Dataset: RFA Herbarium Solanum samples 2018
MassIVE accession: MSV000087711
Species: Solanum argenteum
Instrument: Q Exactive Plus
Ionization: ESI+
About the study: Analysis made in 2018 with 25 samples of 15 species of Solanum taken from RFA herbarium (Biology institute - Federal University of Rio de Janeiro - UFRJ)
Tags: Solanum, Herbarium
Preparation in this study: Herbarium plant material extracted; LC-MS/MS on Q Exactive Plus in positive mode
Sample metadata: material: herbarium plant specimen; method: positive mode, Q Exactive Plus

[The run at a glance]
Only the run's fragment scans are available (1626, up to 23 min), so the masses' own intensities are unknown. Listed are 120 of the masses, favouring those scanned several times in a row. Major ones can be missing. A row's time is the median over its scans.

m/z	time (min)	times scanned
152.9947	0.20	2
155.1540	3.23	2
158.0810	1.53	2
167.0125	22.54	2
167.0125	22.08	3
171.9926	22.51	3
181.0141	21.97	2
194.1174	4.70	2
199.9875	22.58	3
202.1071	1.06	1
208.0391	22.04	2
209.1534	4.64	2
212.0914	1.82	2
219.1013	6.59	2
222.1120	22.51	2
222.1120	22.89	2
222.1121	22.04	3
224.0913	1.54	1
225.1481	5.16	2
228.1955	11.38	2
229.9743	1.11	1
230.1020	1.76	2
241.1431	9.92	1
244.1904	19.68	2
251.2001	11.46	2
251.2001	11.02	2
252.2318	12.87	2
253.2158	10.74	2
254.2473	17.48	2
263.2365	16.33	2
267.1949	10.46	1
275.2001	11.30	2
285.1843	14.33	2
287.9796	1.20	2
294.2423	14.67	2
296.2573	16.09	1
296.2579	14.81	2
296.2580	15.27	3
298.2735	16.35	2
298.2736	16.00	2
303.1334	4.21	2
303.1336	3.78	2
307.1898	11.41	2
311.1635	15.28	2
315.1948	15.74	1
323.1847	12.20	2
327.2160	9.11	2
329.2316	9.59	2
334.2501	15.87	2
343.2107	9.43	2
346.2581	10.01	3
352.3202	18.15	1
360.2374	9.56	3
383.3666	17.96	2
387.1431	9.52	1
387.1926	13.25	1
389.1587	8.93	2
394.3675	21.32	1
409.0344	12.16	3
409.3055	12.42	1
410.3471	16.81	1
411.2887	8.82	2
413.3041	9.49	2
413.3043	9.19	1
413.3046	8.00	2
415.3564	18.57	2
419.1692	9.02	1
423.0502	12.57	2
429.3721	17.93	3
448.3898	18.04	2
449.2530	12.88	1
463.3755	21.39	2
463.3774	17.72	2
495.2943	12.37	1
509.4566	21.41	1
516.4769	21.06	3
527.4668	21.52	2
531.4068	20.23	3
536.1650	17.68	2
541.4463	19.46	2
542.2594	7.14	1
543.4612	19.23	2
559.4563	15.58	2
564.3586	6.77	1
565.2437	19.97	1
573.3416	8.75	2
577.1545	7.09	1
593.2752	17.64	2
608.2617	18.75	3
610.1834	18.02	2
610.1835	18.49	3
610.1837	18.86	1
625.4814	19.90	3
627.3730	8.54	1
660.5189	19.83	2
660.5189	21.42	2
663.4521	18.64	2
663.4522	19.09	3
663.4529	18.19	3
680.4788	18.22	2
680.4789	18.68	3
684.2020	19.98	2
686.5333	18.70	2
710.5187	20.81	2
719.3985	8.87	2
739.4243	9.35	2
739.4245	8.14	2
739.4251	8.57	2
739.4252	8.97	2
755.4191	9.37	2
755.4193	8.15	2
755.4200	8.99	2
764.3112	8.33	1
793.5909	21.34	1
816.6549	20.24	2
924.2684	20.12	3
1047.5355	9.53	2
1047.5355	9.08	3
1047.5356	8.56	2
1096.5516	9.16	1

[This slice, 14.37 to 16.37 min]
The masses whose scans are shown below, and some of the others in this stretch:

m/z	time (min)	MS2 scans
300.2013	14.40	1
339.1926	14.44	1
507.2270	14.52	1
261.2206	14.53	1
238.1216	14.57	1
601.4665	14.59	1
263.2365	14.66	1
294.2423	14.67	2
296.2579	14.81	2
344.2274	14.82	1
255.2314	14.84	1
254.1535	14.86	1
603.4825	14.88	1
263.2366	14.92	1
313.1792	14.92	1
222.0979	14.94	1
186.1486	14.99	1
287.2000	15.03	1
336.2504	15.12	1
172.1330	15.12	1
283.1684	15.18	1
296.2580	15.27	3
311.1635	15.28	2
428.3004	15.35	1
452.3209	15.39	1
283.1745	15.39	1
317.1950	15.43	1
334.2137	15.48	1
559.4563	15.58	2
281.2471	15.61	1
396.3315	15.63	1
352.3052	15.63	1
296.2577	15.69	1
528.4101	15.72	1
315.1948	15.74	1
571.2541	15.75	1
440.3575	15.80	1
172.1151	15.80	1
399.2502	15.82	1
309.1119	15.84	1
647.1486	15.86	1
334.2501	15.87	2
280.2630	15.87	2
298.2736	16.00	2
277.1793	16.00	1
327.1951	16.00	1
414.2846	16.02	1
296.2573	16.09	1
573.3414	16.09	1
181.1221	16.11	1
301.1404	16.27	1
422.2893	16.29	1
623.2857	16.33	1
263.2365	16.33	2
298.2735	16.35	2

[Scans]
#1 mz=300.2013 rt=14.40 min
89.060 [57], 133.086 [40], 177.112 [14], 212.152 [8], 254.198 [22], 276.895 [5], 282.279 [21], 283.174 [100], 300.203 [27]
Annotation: Hexaethylene glycol, OCCOCCOCCOCCOCCOCCO; C12H26O7, [M+NH4]+. No standard was run.
Chance of each structure for C12H26O7 [M+NH4]+:
  Hexaethylene glycol, OCCOCCOCCOCCOCCOCCO: 91%
  none of these: 9%
Assigned peaks:
  m/z 300.203 C12H30NO7+ (precursor)
  m/z 283.174 C12H27O7+ (NH3 lost)
  m/z 133.086 C6H13O3+
  m/z 89.060 C4H9O2+

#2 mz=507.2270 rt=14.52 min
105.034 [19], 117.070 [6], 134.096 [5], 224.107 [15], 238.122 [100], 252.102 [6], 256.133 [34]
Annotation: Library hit: Asperphenamate; C32H30N2O4; [M+H]+; O=C(NC(COC(=O)C(Cc1ccccc1)NC(=O)c1ccccc1)Cc1ccccc1)c1ccccc1. Class: Carboxylic acids and derivatives.
Assigned peaks:
  m/z 256.133 C16H18NO2+
  m/z 238.122 C16H16NO+
  m/z 224.107 C15H14NO+
  m/z 134.096 C9H12N+
  m/z 117.070 C9H9+
  m/z 105.034 C7H5O+ benzoyl

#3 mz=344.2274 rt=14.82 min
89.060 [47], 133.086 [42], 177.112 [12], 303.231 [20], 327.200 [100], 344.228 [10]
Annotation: heptaethylene glycol, OCCOCCOCCOCCOCCOCCOCCO; C14H30O8, [M+NH4]+. No standard was run. Likely class: Organooxygen compounds.
Chance of each structure for C14H30O8 [M+NH4]+:
  heptaethylene glycol, OCCOCCOCCOCCOCCOCCOCCO: 93%
  none of these: 7%
Assigned peaks:
  m/z 344.228 C14H34NO8+ (precursor)
  m/z 327.200 C14H31O8+ (NH3 lost)
  m/z 177.112 C8H17O4+
  m/z 133.086 C6H13O3+
  m/z 89.060 C4H9O2+

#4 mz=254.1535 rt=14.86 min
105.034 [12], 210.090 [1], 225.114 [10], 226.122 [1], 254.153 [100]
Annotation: [M+H]+ of C17H19NO; best candidate, uncertain: [4-(diethylamino)phenyl]-phenylmethanone, CCN(CC)c1ccc(C(=O)c2ccccc2)cc1. Likely class: Benzene and substituted derivatives.
Chance of each structure for C17H19NO [M+H]+:
  [4-(diethylamino)phenyl]-phenylmethanone, CCN(CC)c1ccc(C(=O)c2ccccc2)cc1: 59%
  none of these: 41%
Assigned peaks:
  m/z 254.153 C17H20NO+ (precursor)
  m/z 226.122 C15H16NO+ (C2H4 lost)
  m/z 225.114 C15H15NO+•
  m/z 210.090 C14H12NO+ (C3H8 lost)
  m/z 105.034 C7H5O+

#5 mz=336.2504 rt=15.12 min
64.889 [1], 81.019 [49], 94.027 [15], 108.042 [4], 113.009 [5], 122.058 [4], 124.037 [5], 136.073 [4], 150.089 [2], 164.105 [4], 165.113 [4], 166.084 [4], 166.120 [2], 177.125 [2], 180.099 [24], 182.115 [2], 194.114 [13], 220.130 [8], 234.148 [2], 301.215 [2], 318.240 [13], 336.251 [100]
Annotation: Ion C18H35NNaO3+, likely [M+Na]+ of C18H35NO3; structure open.
Assigned peaks:
  m/z 336.251 C18H35NNaO3+ (precursor)
  m/z 318.240 C18H33NNaO2+ (H2O lost)
  m/z 220.130 C11H19NNaO2+
  m/z 194.114 C9H17NNaO2+
  m/z 182.115 C8H17NNaO2+
  m/z 180.099 C8H15NNaO2+
  m/z 177.125 C10H18NaO+
  m/z 166.120 C8H17NNaO+
  m/z 166.084 C7H13NNaO2+
  m/z 164.105 C8H15NNaO+
  m/z 150.089 C7H13NNaO+
  m/z 136.073 C6H11NNaO+
  m/z 124.037 C4H7NNaO2+
  m/z 122.058 C5H9NNaO+
  m/z 108.042 C4H7NNaO+
  m/z 94.027 C3H5NNaO+

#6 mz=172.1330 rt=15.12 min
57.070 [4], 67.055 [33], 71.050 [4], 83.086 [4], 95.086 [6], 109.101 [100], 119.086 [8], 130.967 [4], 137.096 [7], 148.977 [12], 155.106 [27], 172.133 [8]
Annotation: Ion C9H18NO2+, likely [M+NH4]+ of C9H14O2; structure open.
Assigned peaks:
  m/z 172.133 C9H18NO2+ (precursor)
  m/z 155.106 C9H15O2+ (NH3 lost)
  m/z 137.096 C9H13O+ (H2O + NH3 lost)
  m/z 119.086 C9H11+ (2 H2O + NH3 lost)
  m/z 109.101 C8H13+ (CH5NO2 lost)
  m/z 95.086 C7H11+ (C2H7NO2 lost)
  m/z 83.086 C6H11+ (C3H7NO2 lost)
  m/z 71.050 C4H7O+
  m/z 67.055 C5H7+
  m/z 57.070 C4H9+

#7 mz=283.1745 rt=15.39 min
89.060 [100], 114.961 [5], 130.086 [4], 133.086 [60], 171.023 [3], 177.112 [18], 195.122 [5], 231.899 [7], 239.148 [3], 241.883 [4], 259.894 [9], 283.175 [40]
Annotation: C12H26O7, seen as [M+H]+. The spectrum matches Hexaethylene glycol, C(CO)OCCOCCOCCOCCOCCO (MSI level 2).
Assigned peaks:
  m/z 283.175 C12H27O7+ (precursor)
  m/z 239.148 C10H23O6+ (C2H4O lost)
  m/z 195.122 C8H19O5+ (C4H8O2 lost)
  m/z 177.112 C8H17O4+
  m/z 133.086 C6H13O3+
  m/z 89.060 C4H9O2+

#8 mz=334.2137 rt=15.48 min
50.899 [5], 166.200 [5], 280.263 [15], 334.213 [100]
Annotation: The ion is C18H33KNO2+. Another ion of the same compound would help confirm this.

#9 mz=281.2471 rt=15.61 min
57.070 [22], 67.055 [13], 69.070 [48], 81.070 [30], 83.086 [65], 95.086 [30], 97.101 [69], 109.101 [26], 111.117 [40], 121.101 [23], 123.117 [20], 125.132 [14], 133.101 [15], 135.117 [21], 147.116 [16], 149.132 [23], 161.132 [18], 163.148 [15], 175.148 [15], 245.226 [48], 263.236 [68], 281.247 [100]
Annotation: Ion C18H33O2+, likely [M+H]+ of C18H32O2; structure open. Likely class: Fatty Acyls.
Assigned peaks:
  m/z 281.247 C18H33O2+ (precursor)
  m/z 263.236 C18H31O+ (H2O lost)
  m/z 245.226 C18H29+ (2 H2O lost)
  m/z 163.148 C12H19+
  m/z 149.132 C11H17+
  m/z 147.116 C11H15+
  m/z 135.117 C10H15+
  m/z 133.101 C10H13+
  m/z 125.132 C9H17+
  m/z 123.117 C9H15+
  m/z 121.101 C9H13+
  m/z 111.117 C8H15+
  m/z 109.101 C8H13+
  m/z 97.101 C7H13+
  m/z 95.086 C7H11+
  m/z 83.086 C6H11+
  m/z 81.070 C6H9+
  m/z 69.070 C5H9+
  m/z 67.055 C5H7+
  m/z 57.070 C4H9+

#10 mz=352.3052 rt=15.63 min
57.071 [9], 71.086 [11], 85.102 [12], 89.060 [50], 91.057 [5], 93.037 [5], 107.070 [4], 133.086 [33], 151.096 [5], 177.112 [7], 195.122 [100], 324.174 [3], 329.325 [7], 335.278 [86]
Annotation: Ion C18H42NO5+, likely [M+NH4]+ of C18H38O5; structure open.
Chance of each structure for C18H38O5 [M+NH4]+:
  2-[2-[2-(2-decoxyethoxy)ethoxy]ethoxy]ethanol, CCCCCCCCCCOCCOCCOCCOCCO: 37%
  2-[2-[2-[2-(8-methylnonoxy)ethoxy]ethoxy]ethoxy]ethanol, CC(C)CCCCCCCOCCOCCOCCOCCO: 5%
  none of these: 58%
Assigned peaks:
  m/z 335.278 C18H39O5+ (NH3 lost)
  m/z 195.122 C8H19O5+
  m/z 151.096 C6H15O4+
  m/z 107.070 C4H11O3+
  m/z 85.102 C6H13+
  m/z 71.086 C5H11+
  m/z 57.071 C4H9+

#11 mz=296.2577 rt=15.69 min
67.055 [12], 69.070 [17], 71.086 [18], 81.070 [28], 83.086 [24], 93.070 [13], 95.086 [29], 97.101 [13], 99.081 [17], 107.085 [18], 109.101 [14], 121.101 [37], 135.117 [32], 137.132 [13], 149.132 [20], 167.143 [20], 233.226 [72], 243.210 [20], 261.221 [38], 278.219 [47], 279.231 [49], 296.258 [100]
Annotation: The ion is C18H34NO2+.
Assigned peaks:
  m/z 296.258 C18H34NO2+ (precursor)
  m/z 279.231 C18H31O2+ (NH3 lost)
  m/z 261.221 C18H29O+ (H2O + NH3 lost)
  m/z 243.210 C18H27+ (2 H2O + NH3 lost)
  m/z 233.226 C17H29+ (CH5NO2 lost)
  m/z 167.143 C11H19O+
  m/z 149.132 C11H17+
  m/z 137.132 C10H17+
  m/z 135.117 C10H15+
  m/z 121.101 C9H13+
  m/z 109.101 C8H13+
  m/z 107.085 C8H11+
  m/z 99.081 C6H11O+
  m/z 97.101 C7H13+
  m/z 95.086 C7H11+
  m/z 93.070 C7H9+
  m/z 83.086 C6H11+
  m/z 81.070 C6H9+
  m/z 71.086 C5H11+
  m/z 69.070 C5H9+
  m/z 67.055 C5H7+

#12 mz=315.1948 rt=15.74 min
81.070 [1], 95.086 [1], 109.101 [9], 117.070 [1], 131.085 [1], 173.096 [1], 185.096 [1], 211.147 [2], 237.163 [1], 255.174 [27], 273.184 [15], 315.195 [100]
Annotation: The ion is C20H27O3+.
Assigned peaks:
  m/z 315.195 C20H27O3+ (precursor)
  m/z 273.184 C18H25O2+ (C2H2O lost)
  m/z 255.174 C18H23O+ (C2H4O2 lost)
  m/z 237.163 C18H21+ (C2H6O3 lost)
  m/z 211.147 C16H19+
  m/z 131.085 C10H11+
  m/z 109.101 C8H13+
  m/z 95.086 C7H11+

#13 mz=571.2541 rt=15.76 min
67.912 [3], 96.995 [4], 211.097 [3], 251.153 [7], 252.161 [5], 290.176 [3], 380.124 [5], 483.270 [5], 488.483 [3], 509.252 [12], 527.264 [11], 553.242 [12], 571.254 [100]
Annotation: Ion formula probably C32H35N4O6+.

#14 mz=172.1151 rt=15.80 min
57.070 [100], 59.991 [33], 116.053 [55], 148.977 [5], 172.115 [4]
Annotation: Ion C9H18NS+, likely [M+H]+ of C9H17NS; structure open.
Chance of each structure for C9H17NS [M+H]+:
  1-isothiocyanato-2,4,4-trimethylpentane, CC(CN=C=S)CC(C)(C)C: 12%
  1-isothiocyanatooctane, CCCCCCCCN=C=S: 11%
  CC(C)CCCCCN=C=S (in silico): 9%
  1-isothiocyanato-2-methylheptane, CCCCCC(C)CN=C=S: 3%
  none of these: 65%
Assigned peaks:
  m/z 172.115 C9H18NS+ (precursor)
  m/z 116.053 C5H10NS+ (C4H8 lost)
  m/z 59.991 CH2NS+
  m/z 57.070 C4H9+

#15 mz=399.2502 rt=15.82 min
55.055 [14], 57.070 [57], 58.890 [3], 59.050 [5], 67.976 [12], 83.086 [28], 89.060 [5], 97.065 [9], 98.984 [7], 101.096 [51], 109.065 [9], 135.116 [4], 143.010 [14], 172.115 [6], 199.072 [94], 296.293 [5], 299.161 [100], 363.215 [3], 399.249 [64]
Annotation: Tri(butoxyethyl)phosphate, CCCCOCCOP(=O)(OCCOCCCC)OCCOCCCC; C18H39O7P, [M+H]+. No standard was run. Likely class: Organic phosphoric acids and derivatives.
Chance of each structure for C18H39O7P [M+H]+:
  Tri(butoxyethyl)phosphate, CCCCOCCOP(=O)(OCCOCCCC)OCCOCCCC: 95%
  none of these: 5%
Assigned peaks:
  m/z 399.249 C18H40O7P+ (precursor)
  m/z 299.161 C12H28O6P+
  m/z 199.072 C6H16O5P+
  m/z 143.010 C2H8O5P+
  m/z 109.065 C7H9O+
  m/z 101.096 C6H13O+
  m/z 98.984 H4O4P+
  m/z 97.065 C6H9O+
  m/z 89.060 C4H9O2+
  m/z 83.086 C6H11+
  m/z 59.050 C3H7O+
  m/z 57.070 C4H9+
  m/z 55.055 C4H7+

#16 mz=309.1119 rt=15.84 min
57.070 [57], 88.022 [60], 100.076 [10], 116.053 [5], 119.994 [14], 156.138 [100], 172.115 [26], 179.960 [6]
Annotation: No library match. No confident formula. Low-mass fragments fit 156.138 C9H18NO+, 100.076 C5H10NO+.

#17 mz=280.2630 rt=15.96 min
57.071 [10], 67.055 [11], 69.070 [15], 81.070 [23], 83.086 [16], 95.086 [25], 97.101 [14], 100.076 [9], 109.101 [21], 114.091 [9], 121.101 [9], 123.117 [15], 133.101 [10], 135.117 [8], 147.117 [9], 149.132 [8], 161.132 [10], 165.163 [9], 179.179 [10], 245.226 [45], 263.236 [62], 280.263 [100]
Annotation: The ion is C18H34NO+.
Assigned peaks:
  m/z 280.263 C18H34NO+ (precursor)
  m/z 263.236 C18H31O+ (NH3 lost)
  m/z 245.226 C18H29+ (H2O + NH3 lost)
  m/z 179.179 C13H23+
  m/z 165.163 C12H21+
  m/z 149.132 C11H17+
  m/z 147.117 C11H15+
  m/z 135.117 C10H15+
  m/z 133.101 C10H13+
  m/z 123.117 C9H15+
  m/z 121.101 C9H13+
  m/z 114.091 C6H12NO+
  m/z 109.101 C8H13+
  m/z 100.076 C5H10NO+
  m/z 97.101 C7H13+
  m/z 95.086 C7H11+
  m/z 83.086 C6H11+
  m/z 81.070 C6H9+
  m/z 69.070 C5H9+
  m/z 67.055 C5H7+
  m/z 57.071 C4H9+

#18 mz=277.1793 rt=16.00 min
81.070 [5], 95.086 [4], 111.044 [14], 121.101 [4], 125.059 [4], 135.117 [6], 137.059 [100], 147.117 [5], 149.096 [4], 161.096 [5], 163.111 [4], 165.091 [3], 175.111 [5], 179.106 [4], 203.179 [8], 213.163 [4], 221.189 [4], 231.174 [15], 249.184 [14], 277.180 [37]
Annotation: The ion is C17H25O3+.
Assigned peaks:
  m/z 277.180 C17H25O3+ (precursor)
  m/z 249.184 C16H25O2+ (CO lost)
  m/z 231.174 C16H23O+ (CH2O2 lost)
  m/z 203.179 C15H23+ (C2H2O3 lost)
  m/z 175.111 C12H15O+
  m/z 161.096 C11H13O+
  m/z 149.096 C10H13O+
  m/z 147.117 C11H15+
  m/z 137.059 C8H9O2+
  m/z 135.117 C10H15+
  m/z 111.044 C6H7O2+
  m/z 81.070 C6H9+

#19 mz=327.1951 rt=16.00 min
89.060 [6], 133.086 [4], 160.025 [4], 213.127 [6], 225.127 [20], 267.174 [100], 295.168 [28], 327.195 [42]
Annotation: The ion is C21H27O3+.
Assigned peaks:
  m/z 327.195 C21H27O3+ (precursor)
  m/z 295.168 C20H23O2+ (CH4O lost)
  m/z 267.174 C19H23O+ (C2H4O2 lost)
  m/z 225.127 C16H17O+
  m/z 213.127 C15H17O+

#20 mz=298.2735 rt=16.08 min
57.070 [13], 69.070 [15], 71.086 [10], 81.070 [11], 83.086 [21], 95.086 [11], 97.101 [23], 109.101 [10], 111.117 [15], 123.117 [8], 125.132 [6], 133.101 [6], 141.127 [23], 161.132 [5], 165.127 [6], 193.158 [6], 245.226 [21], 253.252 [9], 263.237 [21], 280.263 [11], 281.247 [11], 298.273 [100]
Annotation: The ion is C18H36NO2+.
Assigned peaks:
  m/z 298.273 C18H36NO2+ (precursor)
  m/z 281.247 C18H33O2+ (NH3 lost)
  m/z 280.263 C18H34NO+ (H2O lost)
  m/z 263.237 C18H31O+ (H2O + NH3 lost)
  m/z 253.252 C17H33O+ (CH3NO lost)
  m/z 245.226 C18H29+ (2 H2O + NH3 lost)
  m/z 161.132 C12H17+
  m/z 141.127 C9H17O+
  m/z 133.101 C10H13+
  m/z 125.132 C9H17+
  m/z 123.117 C9H15+
  m/z 111.117 C8H15+
  m/z 109.101 C8H13+
  m/z 97.101 C7H13+
  m/z 95.086 C7H11+
  m/z 83.086 C6H11+
  m/z 81.070 C6H9+
  m/z 71.086 C5H11+
  m/z 69.070 C5H9+
  m/z 57.070 C4H9+

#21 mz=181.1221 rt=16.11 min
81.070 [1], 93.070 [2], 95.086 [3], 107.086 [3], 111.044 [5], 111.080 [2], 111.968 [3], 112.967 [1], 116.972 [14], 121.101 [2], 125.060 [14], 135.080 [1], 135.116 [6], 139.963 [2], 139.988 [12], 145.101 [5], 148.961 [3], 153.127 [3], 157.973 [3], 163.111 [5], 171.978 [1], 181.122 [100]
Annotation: Ion C11H17O2+, likely [M+H]+ of C11H16O2; structure open.
Assigned peaks:
  m/z 181.122 C11H17O2+ (precursor)
  m/z 163.111 C11H15O+ (H2O lost)
  m/z 153.127 C10H17O+ (CO lost)
  m/z 145.101 C11H13+ (2 H2O lost)
  m/z 135.116 C10H15+ (CH2O2 lost)
  m/z 135.080 C9H11O+ (C2H6O lost)
  m/z 125.060 C7H9O2+ (C4H8 lost)
  m/z 121.101 C9H13+ (C2H4O2 lost)
  m/z 111.080 C7H11O+ (C4H6O lost)
  m/z 111.044 C6H7O2+ (C5H10 lost)
  m/z 107.086 C8H11+ (C3H6O2 lost)
  m/z 95.086 C7H11+ (C4H6O2 lost)
  m/z 93.070 C7H9+ (C4H8O2 lost)
  m/z 81.070 C6H9+

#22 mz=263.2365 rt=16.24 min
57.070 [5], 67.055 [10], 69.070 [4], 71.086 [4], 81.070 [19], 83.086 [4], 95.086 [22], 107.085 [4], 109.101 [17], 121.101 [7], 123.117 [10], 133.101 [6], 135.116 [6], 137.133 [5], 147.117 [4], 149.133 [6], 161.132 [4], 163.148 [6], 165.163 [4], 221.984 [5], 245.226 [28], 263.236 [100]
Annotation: The ion is C18H31O+.
Assigned peaks:
  m/z 263.236 C18H31O+ (precursor)
  m/z 245.226 C18H29+ (H2O lost)
  m/z 165.163 C12H21+ (C6H10O lost)
  m/z 163.148 C12H19+
  m/z 161.132 C12H17+
  m/z 149.133 C11H17+
  m/z 147.117 C11H15+
  m/z 137.133 C10H17+
  m/z 135.116 C10H15+
  m/z 133.101 C10H13+
  m/z 123.117 C9H15+
  m/z 121.101 C9H13+
  m/z 109.101 C8H13+
  m/z 107.085 C8H11+
  m/z 95.086 C7H11+
  m/z 83.086 C6H11+
  m/z 81.070 C6H9+
  m/z 71.086 C5H11+
  m/z 69.070 C5H9+
  m/z 67.055 C5H7+
  m/z 57.070 C4H9+

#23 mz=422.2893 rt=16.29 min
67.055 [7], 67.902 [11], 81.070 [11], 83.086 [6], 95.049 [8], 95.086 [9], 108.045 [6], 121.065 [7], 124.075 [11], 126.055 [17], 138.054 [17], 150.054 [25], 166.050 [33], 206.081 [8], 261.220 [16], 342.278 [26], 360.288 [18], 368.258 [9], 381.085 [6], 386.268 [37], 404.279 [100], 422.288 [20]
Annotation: The ion is C24H40NO5+.
Assigned peaks:
  m/z 422.288 C24H40NO5+ (precursor)
  m/z 404.279 C24H38NO4+ (H2O lost)
  m/z 386.268 C24H36NO3+ (2 H2O lost)
  m/z 368.258 C24H34NO2+ (3 H2O lost)
  m/z 342.278 C23H36NO+ (CH4O4 lost)
  m/z 261.220 C18H29O+
  m/z 206.081 C11H12NO3+
  m/z 166.050 C8H8NO3+
  m/z 150.054 C8H8NO2+
  m/z 138.054 C7H8NO2+
  m/z 126.055 C6H8NO2+
  m/z 124.075 C7H10NO+
  m/z 121.065 C8H9O+
  m/z 108.045 C6H6NO+
  m/z 95.086 C7H11+
  m/z 95.049 C6H7O+
  m/z 83.086 C6H11+
  m/z 81.070 C6H9+
  m/z 67.055 C5H7+

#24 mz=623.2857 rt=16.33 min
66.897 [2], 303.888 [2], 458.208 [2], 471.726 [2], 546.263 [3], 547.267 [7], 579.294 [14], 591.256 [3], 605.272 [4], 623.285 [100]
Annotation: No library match. Tentative formulas, best first: C35H43O10+ 0.22; C36H39N4O6+ 0.15.

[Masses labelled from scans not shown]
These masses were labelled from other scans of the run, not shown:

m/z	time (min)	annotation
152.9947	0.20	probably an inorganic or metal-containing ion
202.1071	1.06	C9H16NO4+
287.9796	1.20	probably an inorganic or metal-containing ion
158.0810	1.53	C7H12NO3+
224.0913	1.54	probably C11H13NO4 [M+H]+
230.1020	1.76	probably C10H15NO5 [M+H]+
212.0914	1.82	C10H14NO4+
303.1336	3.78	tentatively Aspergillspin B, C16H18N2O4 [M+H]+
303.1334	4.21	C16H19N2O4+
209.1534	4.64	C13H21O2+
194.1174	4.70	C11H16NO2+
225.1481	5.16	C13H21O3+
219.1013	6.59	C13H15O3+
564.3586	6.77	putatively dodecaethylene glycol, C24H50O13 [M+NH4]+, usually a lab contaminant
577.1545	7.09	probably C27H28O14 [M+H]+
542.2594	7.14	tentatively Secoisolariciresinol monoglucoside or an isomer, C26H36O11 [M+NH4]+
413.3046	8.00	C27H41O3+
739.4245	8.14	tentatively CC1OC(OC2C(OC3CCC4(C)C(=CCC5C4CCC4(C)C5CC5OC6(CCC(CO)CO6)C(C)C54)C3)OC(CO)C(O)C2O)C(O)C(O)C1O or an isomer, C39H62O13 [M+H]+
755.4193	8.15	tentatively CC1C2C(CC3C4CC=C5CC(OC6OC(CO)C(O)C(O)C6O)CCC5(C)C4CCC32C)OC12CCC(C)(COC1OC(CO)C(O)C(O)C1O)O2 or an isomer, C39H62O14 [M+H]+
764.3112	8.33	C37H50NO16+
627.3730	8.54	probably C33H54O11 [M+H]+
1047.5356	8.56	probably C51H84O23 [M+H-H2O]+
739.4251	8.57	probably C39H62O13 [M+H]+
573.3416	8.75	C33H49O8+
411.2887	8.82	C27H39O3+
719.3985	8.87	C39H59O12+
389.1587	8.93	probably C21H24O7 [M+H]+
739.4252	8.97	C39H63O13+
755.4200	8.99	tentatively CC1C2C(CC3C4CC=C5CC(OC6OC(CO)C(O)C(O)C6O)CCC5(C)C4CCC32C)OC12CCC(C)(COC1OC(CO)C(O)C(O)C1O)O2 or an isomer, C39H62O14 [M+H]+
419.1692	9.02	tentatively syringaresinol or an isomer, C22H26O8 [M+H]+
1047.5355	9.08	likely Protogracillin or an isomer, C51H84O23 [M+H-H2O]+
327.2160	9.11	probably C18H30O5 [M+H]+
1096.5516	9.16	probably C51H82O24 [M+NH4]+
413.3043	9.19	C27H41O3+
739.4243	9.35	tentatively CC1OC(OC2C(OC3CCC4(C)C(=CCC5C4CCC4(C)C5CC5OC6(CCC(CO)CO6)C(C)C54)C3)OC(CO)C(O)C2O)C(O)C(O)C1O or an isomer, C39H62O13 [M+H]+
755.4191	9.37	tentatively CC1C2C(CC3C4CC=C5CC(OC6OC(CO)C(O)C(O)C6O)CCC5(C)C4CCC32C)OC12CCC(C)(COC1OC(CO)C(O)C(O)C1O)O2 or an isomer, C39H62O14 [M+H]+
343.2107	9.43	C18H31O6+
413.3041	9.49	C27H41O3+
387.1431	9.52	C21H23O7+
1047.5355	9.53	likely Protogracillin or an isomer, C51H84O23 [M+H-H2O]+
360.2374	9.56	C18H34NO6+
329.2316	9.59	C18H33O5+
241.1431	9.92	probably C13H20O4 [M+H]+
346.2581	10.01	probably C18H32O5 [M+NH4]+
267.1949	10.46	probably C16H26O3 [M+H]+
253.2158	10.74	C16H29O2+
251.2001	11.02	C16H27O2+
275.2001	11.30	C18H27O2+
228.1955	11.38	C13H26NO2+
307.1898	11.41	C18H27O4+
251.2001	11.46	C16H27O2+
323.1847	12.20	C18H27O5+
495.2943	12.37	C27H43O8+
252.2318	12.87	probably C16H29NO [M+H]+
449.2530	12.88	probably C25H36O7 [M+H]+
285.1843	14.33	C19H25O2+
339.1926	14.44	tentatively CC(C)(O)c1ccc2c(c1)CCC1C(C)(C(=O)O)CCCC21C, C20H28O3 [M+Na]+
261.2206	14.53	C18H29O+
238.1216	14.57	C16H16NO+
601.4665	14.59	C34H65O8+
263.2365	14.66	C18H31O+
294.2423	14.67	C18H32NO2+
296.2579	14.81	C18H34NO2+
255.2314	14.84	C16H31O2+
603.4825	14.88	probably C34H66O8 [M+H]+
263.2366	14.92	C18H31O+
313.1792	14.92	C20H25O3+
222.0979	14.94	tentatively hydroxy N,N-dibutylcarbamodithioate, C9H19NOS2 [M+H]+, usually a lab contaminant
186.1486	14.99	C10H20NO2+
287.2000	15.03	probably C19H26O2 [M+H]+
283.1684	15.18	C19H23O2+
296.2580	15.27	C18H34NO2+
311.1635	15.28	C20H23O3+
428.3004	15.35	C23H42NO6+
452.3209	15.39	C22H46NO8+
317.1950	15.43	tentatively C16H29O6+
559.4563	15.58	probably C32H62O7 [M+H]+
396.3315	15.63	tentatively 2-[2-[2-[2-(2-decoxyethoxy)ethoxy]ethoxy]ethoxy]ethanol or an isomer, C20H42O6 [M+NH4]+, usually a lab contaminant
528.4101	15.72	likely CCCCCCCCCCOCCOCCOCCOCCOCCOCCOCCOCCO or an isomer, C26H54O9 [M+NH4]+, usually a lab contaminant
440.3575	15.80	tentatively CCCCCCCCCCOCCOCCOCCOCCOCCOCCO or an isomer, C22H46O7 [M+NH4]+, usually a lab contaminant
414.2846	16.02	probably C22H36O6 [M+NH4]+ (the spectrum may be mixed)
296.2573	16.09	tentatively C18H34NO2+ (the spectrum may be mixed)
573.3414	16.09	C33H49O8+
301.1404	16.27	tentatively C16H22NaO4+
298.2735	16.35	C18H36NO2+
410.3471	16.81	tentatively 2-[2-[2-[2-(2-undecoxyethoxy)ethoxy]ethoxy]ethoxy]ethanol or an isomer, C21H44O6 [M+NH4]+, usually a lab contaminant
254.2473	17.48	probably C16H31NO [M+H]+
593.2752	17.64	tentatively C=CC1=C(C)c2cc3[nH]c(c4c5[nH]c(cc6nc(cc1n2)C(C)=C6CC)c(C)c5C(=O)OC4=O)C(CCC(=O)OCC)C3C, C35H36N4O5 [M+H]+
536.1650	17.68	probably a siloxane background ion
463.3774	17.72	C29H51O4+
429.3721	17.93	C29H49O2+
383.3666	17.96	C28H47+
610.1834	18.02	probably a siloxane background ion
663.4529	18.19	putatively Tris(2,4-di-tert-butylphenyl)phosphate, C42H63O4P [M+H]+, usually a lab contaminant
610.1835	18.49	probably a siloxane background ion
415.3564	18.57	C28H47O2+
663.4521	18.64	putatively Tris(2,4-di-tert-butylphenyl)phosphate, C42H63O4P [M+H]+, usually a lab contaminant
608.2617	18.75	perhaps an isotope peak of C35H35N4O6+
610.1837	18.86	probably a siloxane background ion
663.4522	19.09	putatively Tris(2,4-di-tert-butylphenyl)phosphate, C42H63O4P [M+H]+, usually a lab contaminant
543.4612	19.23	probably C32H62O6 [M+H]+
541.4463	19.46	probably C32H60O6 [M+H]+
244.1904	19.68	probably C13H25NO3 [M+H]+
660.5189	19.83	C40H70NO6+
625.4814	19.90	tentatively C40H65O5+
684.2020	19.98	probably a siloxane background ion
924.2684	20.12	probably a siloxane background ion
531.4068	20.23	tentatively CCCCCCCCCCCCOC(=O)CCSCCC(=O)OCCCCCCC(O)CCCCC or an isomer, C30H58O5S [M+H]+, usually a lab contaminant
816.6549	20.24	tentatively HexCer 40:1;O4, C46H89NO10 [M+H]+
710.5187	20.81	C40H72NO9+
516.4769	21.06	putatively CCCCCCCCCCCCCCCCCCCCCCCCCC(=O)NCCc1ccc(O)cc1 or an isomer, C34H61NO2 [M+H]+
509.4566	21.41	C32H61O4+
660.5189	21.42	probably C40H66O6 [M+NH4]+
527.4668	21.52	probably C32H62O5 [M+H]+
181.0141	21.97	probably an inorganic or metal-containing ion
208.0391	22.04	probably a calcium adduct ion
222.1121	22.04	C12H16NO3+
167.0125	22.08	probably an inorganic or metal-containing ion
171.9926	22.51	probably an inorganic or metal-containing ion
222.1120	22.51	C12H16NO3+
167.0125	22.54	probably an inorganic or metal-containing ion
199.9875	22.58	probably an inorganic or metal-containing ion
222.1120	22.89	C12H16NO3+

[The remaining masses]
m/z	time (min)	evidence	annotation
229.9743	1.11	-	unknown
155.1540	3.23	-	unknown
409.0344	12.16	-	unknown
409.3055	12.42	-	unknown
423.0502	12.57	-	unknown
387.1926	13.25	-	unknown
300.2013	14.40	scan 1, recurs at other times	Hexaethylene glycol, C12H26O7 [M+NH4]+, usually a lab contaminant (perhaps background, or a peak's tail)
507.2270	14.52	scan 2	putatively Asperphenamate, C32H30N2O4 [M+H]+
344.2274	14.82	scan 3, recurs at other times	heptaethylene glycol, C14H30O8 [M+NH4]+, usually a lab contaminant (perhaps background, or a peak's tail)
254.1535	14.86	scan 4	tentatively [4-(diethylamino)phenyl]-phenylmethanone, C17H19NO [M+H]+, usually a lab contaminant
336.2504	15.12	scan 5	probably C18H35NO3 [M+Na]+
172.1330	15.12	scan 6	probably C9H14O2 [M+NH4]+
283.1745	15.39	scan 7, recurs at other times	putatively Hexaethylene glycol, C12H26O7 [M+H]+, usually a lab contaminant (perhaps background, or a peak's tail)
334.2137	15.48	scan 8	probably C18H33KNO2+
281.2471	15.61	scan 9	probably C18H32O2 [M+H]+
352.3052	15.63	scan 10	probably C18H38O5 [M+NH4]+
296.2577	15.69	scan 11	C18H34NO2+
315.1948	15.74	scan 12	C20H27O3+
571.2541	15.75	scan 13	tentatively C32H35N4O6+
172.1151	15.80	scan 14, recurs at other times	probably C9H17NS [M+H]+ (perhaps background, or a peak's tail)
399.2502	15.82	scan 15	Tri(butoxyethyl)phosphate, C18H39O7P [M+H]+, usually a lab contaminant
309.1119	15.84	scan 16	unknown
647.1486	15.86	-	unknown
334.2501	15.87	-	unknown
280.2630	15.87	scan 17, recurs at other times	C18H34NO+ (perhaps background, or a peak's tail)
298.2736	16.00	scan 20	C18H36NO2+
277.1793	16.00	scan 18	C17H25O3+
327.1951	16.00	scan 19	C21H27O3+
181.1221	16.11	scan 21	probably C11H16O2 [M+H]+
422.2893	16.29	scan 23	C24H40NO5+
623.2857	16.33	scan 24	unknown
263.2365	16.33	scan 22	C18H31O+
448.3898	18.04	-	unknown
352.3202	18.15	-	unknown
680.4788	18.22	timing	probably [M+NH4]+ of the molecule that gives 663.4529 (putatively Tris(2,4-di-tert-butylphenyl)phosphate), usually a lab contaminant
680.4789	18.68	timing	probably [M+NH4]+ of the molecule that gives 663.4521 (putatively Tris(2,4-di-tert-butylphenyl)phosphate), usually a lab contaminant
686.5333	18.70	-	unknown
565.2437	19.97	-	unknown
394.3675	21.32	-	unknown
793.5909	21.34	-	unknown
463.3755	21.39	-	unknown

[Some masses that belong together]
- At 18.19 min, 2 masses probably come from one molecule, putatively Tris(2,4-di-tert-butylphenyl)phosphate (C42H63O4P), usually a lab contaminant: 663.4529 [M+H]+ and 680.4788 [M+NH4]+.
- At 18.64 min, 2 masses probably come from one molecule, putatively Tris(2,4-di-tert-butylphenyl)phosphate (C42H63O4P), usually a lab contaminant: 663.4521 [M+H]+ and 680.4789 [M+NH4]+.